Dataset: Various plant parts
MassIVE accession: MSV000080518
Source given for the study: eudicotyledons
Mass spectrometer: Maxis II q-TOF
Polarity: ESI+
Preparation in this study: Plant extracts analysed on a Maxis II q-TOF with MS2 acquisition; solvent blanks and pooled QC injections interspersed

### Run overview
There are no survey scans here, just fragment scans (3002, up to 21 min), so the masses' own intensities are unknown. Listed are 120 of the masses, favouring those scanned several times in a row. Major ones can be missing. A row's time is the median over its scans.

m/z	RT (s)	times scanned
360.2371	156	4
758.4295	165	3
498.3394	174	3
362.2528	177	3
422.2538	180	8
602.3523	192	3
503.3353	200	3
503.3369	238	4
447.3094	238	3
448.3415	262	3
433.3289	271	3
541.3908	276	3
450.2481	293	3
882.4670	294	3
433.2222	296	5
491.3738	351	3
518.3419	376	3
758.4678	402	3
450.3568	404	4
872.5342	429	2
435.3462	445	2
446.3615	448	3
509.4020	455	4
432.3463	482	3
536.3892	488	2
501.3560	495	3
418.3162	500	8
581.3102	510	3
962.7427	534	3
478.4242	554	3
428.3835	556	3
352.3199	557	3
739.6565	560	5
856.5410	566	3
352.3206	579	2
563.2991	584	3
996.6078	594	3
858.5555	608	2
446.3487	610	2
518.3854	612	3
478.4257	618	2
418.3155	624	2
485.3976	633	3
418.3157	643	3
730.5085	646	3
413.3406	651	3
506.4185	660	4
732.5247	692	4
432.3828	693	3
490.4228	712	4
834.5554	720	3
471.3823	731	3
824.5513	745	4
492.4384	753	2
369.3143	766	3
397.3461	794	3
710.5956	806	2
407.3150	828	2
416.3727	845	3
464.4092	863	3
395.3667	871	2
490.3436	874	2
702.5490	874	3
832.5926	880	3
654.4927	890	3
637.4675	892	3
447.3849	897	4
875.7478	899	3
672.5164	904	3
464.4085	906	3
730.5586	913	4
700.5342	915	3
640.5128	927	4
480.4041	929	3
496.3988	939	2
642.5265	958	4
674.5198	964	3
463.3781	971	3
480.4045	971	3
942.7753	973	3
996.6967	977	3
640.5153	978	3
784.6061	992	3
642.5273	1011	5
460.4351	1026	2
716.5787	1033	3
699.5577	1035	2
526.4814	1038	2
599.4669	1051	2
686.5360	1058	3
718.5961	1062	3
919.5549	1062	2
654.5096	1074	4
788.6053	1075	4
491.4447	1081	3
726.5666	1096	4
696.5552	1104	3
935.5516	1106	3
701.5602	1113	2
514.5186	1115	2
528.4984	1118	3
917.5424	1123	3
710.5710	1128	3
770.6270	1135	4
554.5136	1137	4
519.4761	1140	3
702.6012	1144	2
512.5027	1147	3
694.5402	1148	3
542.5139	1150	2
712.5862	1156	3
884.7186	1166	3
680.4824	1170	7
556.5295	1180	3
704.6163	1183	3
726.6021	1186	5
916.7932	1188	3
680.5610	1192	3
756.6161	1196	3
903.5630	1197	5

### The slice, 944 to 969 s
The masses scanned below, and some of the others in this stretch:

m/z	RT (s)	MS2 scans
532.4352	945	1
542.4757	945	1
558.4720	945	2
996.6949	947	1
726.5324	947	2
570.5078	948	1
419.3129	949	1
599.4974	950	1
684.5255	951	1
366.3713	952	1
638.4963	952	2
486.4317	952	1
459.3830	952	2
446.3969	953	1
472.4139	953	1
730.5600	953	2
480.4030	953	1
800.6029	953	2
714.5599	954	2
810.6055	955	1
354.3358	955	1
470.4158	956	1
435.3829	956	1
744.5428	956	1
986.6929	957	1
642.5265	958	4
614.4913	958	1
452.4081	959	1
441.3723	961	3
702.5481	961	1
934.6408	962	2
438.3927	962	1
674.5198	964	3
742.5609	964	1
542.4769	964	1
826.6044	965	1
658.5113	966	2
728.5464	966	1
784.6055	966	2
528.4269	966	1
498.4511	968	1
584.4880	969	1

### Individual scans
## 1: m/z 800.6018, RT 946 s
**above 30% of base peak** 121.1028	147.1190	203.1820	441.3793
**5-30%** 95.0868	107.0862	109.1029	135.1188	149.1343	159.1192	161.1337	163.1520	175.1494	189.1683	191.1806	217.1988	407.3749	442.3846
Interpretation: Best ion formula, uncertain: C48H82NO8+.
Annotated peaks: 95.0868 C7H11+; 107.0862 C8H11+; 109.1029 C8H13+; 191.1806 C14H23+

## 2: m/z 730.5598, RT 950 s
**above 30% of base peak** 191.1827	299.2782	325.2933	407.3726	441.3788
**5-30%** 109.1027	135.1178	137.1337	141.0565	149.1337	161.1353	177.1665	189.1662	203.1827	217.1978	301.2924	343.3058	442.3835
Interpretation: Best ion formula, uncertain: C44H76NO7+. This ion alone may not settle the call.
Annotated peaks: 109.1027 C8H13+; 137.1337 C10H17+

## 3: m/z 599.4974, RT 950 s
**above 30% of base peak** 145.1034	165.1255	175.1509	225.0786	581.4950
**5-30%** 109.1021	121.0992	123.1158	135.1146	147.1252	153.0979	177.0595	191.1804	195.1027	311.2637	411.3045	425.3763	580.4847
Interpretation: Small ions: 109.1021 C8H13+.

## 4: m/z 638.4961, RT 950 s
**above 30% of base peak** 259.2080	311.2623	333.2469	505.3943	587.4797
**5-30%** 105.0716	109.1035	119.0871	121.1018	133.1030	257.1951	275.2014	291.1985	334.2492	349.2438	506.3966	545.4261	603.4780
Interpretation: Ion formula C37H68NO7+; adduct and structure open.
Annotated peaks: 105.0716 C8H9+; 119.0871 C9H11+; 259.2080 C18H27O+; 275.2014 C18H27O2+

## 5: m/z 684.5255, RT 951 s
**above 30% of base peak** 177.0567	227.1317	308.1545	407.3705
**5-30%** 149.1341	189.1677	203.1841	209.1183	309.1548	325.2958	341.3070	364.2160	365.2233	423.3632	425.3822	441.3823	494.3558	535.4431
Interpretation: Not annotated.

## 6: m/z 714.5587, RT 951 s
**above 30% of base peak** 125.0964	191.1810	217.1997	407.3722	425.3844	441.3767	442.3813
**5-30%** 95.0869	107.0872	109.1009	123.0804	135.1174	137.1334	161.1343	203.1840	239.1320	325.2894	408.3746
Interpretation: Small ions: 137.1334 C10H17+, 107.0872 C8H11+, 95.0869 C7H11+.

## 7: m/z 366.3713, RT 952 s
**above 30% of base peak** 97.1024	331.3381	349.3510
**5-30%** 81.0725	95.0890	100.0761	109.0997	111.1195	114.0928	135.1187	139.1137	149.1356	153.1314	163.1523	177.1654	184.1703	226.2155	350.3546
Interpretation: Small ions: 114.0928 C6H12NO+, 97.1024 C7H13+.

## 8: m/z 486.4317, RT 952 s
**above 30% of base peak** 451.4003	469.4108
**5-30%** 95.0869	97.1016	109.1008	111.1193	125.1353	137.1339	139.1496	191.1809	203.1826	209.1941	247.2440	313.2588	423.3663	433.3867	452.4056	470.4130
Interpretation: Ion formula C32H56NO2+; adduct and structure open.

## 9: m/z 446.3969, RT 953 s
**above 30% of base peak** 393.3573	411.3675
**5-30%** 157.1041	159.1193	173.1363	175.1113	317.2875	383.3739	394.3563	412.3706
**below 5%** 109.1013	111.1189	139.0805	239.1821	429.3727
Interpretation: Ion formula C29H52NO2+; adduct and structure open.

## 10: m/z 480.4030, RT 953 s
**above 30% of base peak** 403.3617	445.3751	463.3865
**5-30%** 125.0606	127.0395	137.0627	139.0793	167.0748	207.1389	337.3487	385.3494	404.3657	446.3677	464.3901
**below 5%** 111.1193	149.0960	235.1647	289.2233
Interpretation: Ion formula C29H54NO4+; adduct and structure open. This scan alone may not settle the call. Much of the strong signal is not assigned to this ion.

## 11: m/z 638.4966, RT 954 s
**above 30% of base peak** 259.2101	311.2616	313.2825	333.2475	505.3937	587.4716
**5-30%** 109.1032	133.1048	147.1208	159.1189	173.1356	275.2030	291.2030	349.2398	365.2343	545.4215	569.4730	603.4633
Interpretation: Ion formula C37H68NO7+; adduct and structure open.
Annotated peaks: 275.2030 C18H27O2+; 365.2343 C21H33O5+; 545.4215 C34H57O5+; 569.4730 C34H65O6+ (C3H3NO lost); 603.4633 C37H63O6+ (H2O + NH3 lost)

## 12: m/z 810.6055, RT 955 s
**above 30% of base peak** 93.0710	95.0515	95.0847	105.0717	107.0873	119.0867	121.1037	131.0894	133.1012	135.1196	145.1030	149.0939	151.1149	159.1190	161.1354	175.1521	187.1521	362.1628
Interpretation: Small ions: 93.0710 C7H9+.

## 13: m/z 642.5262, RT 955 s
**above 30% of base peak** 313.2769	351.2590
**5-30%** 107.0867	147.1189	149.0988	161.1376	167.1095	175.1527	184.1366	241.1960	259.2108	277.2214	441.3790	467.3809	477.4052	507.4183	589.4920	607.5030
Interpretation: Best ion formula, uncertain: C37H72NO7+. This scan alone may not settle the call.
Annotated peaks: 107.0867 C8H11+; 241.1960 C18H25+

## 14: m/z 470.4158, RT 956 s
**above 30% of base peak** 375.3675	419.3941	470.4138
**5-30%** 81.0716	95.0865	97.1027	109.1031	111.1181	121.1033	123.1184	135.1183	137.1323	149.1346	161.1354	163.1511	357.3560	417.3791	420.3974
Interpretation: Best ion formula, uncertain: C28H56NO4+. The call may need more than this one scan.

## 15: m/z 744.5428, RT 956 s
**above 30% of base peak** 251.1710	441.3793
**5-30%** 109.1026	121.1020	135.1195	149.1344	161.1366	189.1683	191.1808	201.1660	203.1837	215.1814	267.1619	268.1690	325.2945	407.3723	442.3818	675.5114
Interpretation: Small ions: 109.1026 C8H13+.

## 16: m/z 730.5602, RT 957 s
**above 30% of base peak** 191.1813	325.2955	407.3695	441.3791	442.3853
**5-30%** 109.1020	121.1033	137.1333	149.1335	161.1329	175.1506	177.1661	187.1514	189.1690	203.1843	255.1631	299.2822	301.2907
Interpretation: Small ions: 137.1333 C10H17+, 109.1020 C8H13+.

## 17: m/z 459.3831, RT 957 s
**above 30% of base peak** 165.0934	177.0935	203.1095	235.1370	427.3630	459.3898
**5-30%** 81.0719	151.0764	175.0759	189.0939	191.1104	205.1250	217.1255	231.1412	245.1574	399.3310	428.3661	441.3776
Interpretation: Unknown.

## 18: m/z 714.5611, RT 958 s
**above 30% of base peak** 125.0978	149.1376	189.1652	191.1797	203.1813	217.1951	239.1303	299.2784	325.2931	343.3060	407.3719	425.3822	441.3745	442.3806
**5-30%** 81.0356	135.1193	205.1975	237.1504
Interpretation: Best ion formula, uncertain: C44H76NO6+. This scan alone may not settle the call.
Annotated peaks: 189.1652 C14H21+; 191.1797 C14H23+; 203.1813 C15H23+; 217.1951 C16H25+; 441.3745 C30H49O2+

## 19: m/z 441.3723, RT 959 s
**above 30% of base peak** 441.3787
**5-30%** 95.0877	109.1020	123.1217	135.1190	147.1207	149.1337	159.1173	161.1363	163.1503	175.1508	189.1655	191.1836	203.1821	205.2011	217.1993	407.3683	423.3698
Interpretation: Small ions: 109.1020 C8H13+.

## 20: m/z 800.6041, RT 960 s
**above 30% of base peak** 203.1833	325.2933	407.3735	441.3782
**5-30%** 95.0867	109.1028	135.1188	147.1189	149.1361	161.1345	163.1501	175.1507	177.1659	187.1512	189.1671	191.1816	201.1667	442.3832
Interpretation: Best ion formula, uncertain: C48H82NO8+. This scan alone may not settle the call.

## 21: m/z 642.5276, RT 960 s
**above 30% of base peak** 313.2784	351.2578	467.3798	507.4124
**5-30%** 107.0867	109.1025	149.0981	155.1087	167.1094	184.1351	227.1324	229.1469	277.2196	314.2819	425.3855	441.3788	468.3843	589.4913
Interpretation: Ion formula C37H72NO7+; adduct and structure open.
Annotated peaks: 107.0867 C8H11+; 109.1025 C8H13+

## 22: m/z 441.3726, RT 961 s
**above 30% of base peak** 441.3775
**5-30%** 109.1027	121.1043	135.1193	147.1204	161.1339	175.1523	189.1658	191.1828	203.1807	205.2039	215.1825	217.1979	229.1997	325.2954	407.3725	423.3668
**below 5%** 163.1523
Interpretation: Ion formula C30H49O2+; adduct and structure open. This scan alone may not settle the call.

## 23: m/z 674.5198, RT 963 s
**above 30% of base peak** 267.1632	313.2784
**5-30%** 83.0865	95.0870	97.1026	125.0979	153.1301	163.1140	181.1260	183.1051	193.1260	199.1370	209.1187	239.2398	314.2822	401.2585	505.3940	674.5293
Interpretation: Ion formula C37H72NO9+; adduct and structure open.
Annotated peaks: 83.0865 C6H11+; 95.0870 C7H11+; 97.1026 C7H13+; 209.1187 C12H17O3+

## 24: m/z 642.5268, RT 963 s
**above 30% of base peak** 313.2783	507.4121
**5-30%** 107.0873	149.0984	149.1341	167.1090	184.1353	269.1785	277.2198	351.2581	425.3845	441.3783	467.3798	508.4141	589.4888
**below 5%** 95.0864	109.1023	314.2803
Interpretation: Best ion formula, uncertain: C37H72NO7+.
Annotated peaks: 95.0864 C7H11+; 109.1023 C8H13+

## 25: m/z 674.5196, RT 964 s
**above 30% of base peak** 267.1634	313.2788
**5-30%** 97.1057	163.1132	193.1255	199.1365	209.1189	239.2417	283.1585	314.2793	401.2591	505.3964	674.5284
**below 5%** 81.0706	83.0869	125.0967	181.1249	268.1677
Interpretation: Ion formula C37H72NO9+; adduct and structure open.
Annotated peaks: 81.0706 C6H9+; 83.0869 C6H11+; 125.0967 C8H13O+; 163.1132 C11H15O+

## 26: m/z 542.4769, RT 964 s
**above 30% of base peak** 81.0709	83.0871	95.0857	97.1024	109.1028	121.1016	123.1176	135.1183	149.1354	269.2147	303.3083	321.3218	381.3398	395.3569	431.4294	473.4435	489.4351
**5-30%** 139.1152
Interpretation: Ion formula C32H64NO5+; adduct and structure open. This scan alone may not settle the call.
Annotated peaks: 81.0709 C6H9+; 83.0871 C6H11+; 95.0857 C7H11+; 97.1024 C7H13+; 109.1028 C8H13+; 381.3398 C24H45O3+

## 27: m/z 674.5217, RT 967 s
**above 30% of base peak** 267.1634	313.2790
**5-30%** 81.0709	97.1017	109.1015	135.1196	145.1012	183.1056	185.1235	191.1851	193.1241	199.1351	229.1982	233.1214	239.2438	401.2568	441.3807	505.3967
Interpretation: Ion formula C37H72NO9+; adduct and structure open. This scan alone may not settle the call.
Annotated peaks: 81.0709 C6H9+; 97.1017 C7H13+; 109.1015 C8H13+; 145.1012 C11H13+; 193.1241 C12H17O2+; 401.2568 C21H37O7+

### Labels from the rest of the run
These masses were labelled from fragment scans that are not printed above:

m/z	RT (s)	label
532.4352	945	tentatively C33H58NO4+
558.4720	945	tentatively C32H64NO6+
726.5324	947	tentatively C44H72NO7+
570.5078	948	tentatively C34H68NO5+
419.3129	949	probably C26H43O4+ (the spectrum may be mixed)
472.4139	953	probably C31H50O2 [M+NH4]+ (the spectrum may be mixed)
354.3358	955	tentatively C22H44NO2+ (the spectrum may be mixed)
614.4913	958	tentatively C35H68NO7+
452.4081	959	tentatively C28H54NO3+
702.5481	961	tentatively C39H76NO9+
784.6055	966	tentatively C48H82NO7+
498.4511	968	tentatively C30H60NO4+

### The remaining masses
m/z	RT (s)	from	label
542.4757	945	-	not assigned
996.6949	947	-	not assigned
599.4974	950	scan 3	not assigned
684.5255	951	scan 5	not assigned
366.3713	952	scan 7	not assigned
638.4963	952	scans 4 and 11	C37H68NO7+
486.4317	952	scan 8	probably C32H56NO2+
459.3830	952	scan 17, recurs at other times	not assigned (perhaps background, or a peak's tail)
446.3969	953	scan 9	probably C29H52NO2+
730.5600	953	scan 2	tentatively C44H76NO7+
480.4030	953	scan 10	probably C29H54NO4+ (the spectrum may be mixed)
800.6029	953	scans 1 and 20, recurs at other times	tentatively C48H82NO8+ (perhaps background, or a peak's tail)
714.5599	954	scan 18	tentatively C44H76NO6+
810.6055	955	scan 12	not assigned
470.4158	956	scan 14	tentatively C28H56NO4+
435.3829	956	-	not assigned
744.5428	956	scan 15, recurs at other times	not assigned (perhaps background, or a peak's tail)
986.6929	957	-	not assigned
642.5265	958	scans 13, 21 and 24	tentatively C37H72NO7+
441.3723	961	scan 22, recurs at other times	probably C30H49O2+ (perhaps background, or a peak's tail)
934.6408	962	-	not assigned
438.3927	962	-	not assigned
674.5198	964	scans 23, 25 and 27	C37H72NO9+
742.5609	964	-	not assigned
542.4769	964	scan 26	probably C32H64NO5+
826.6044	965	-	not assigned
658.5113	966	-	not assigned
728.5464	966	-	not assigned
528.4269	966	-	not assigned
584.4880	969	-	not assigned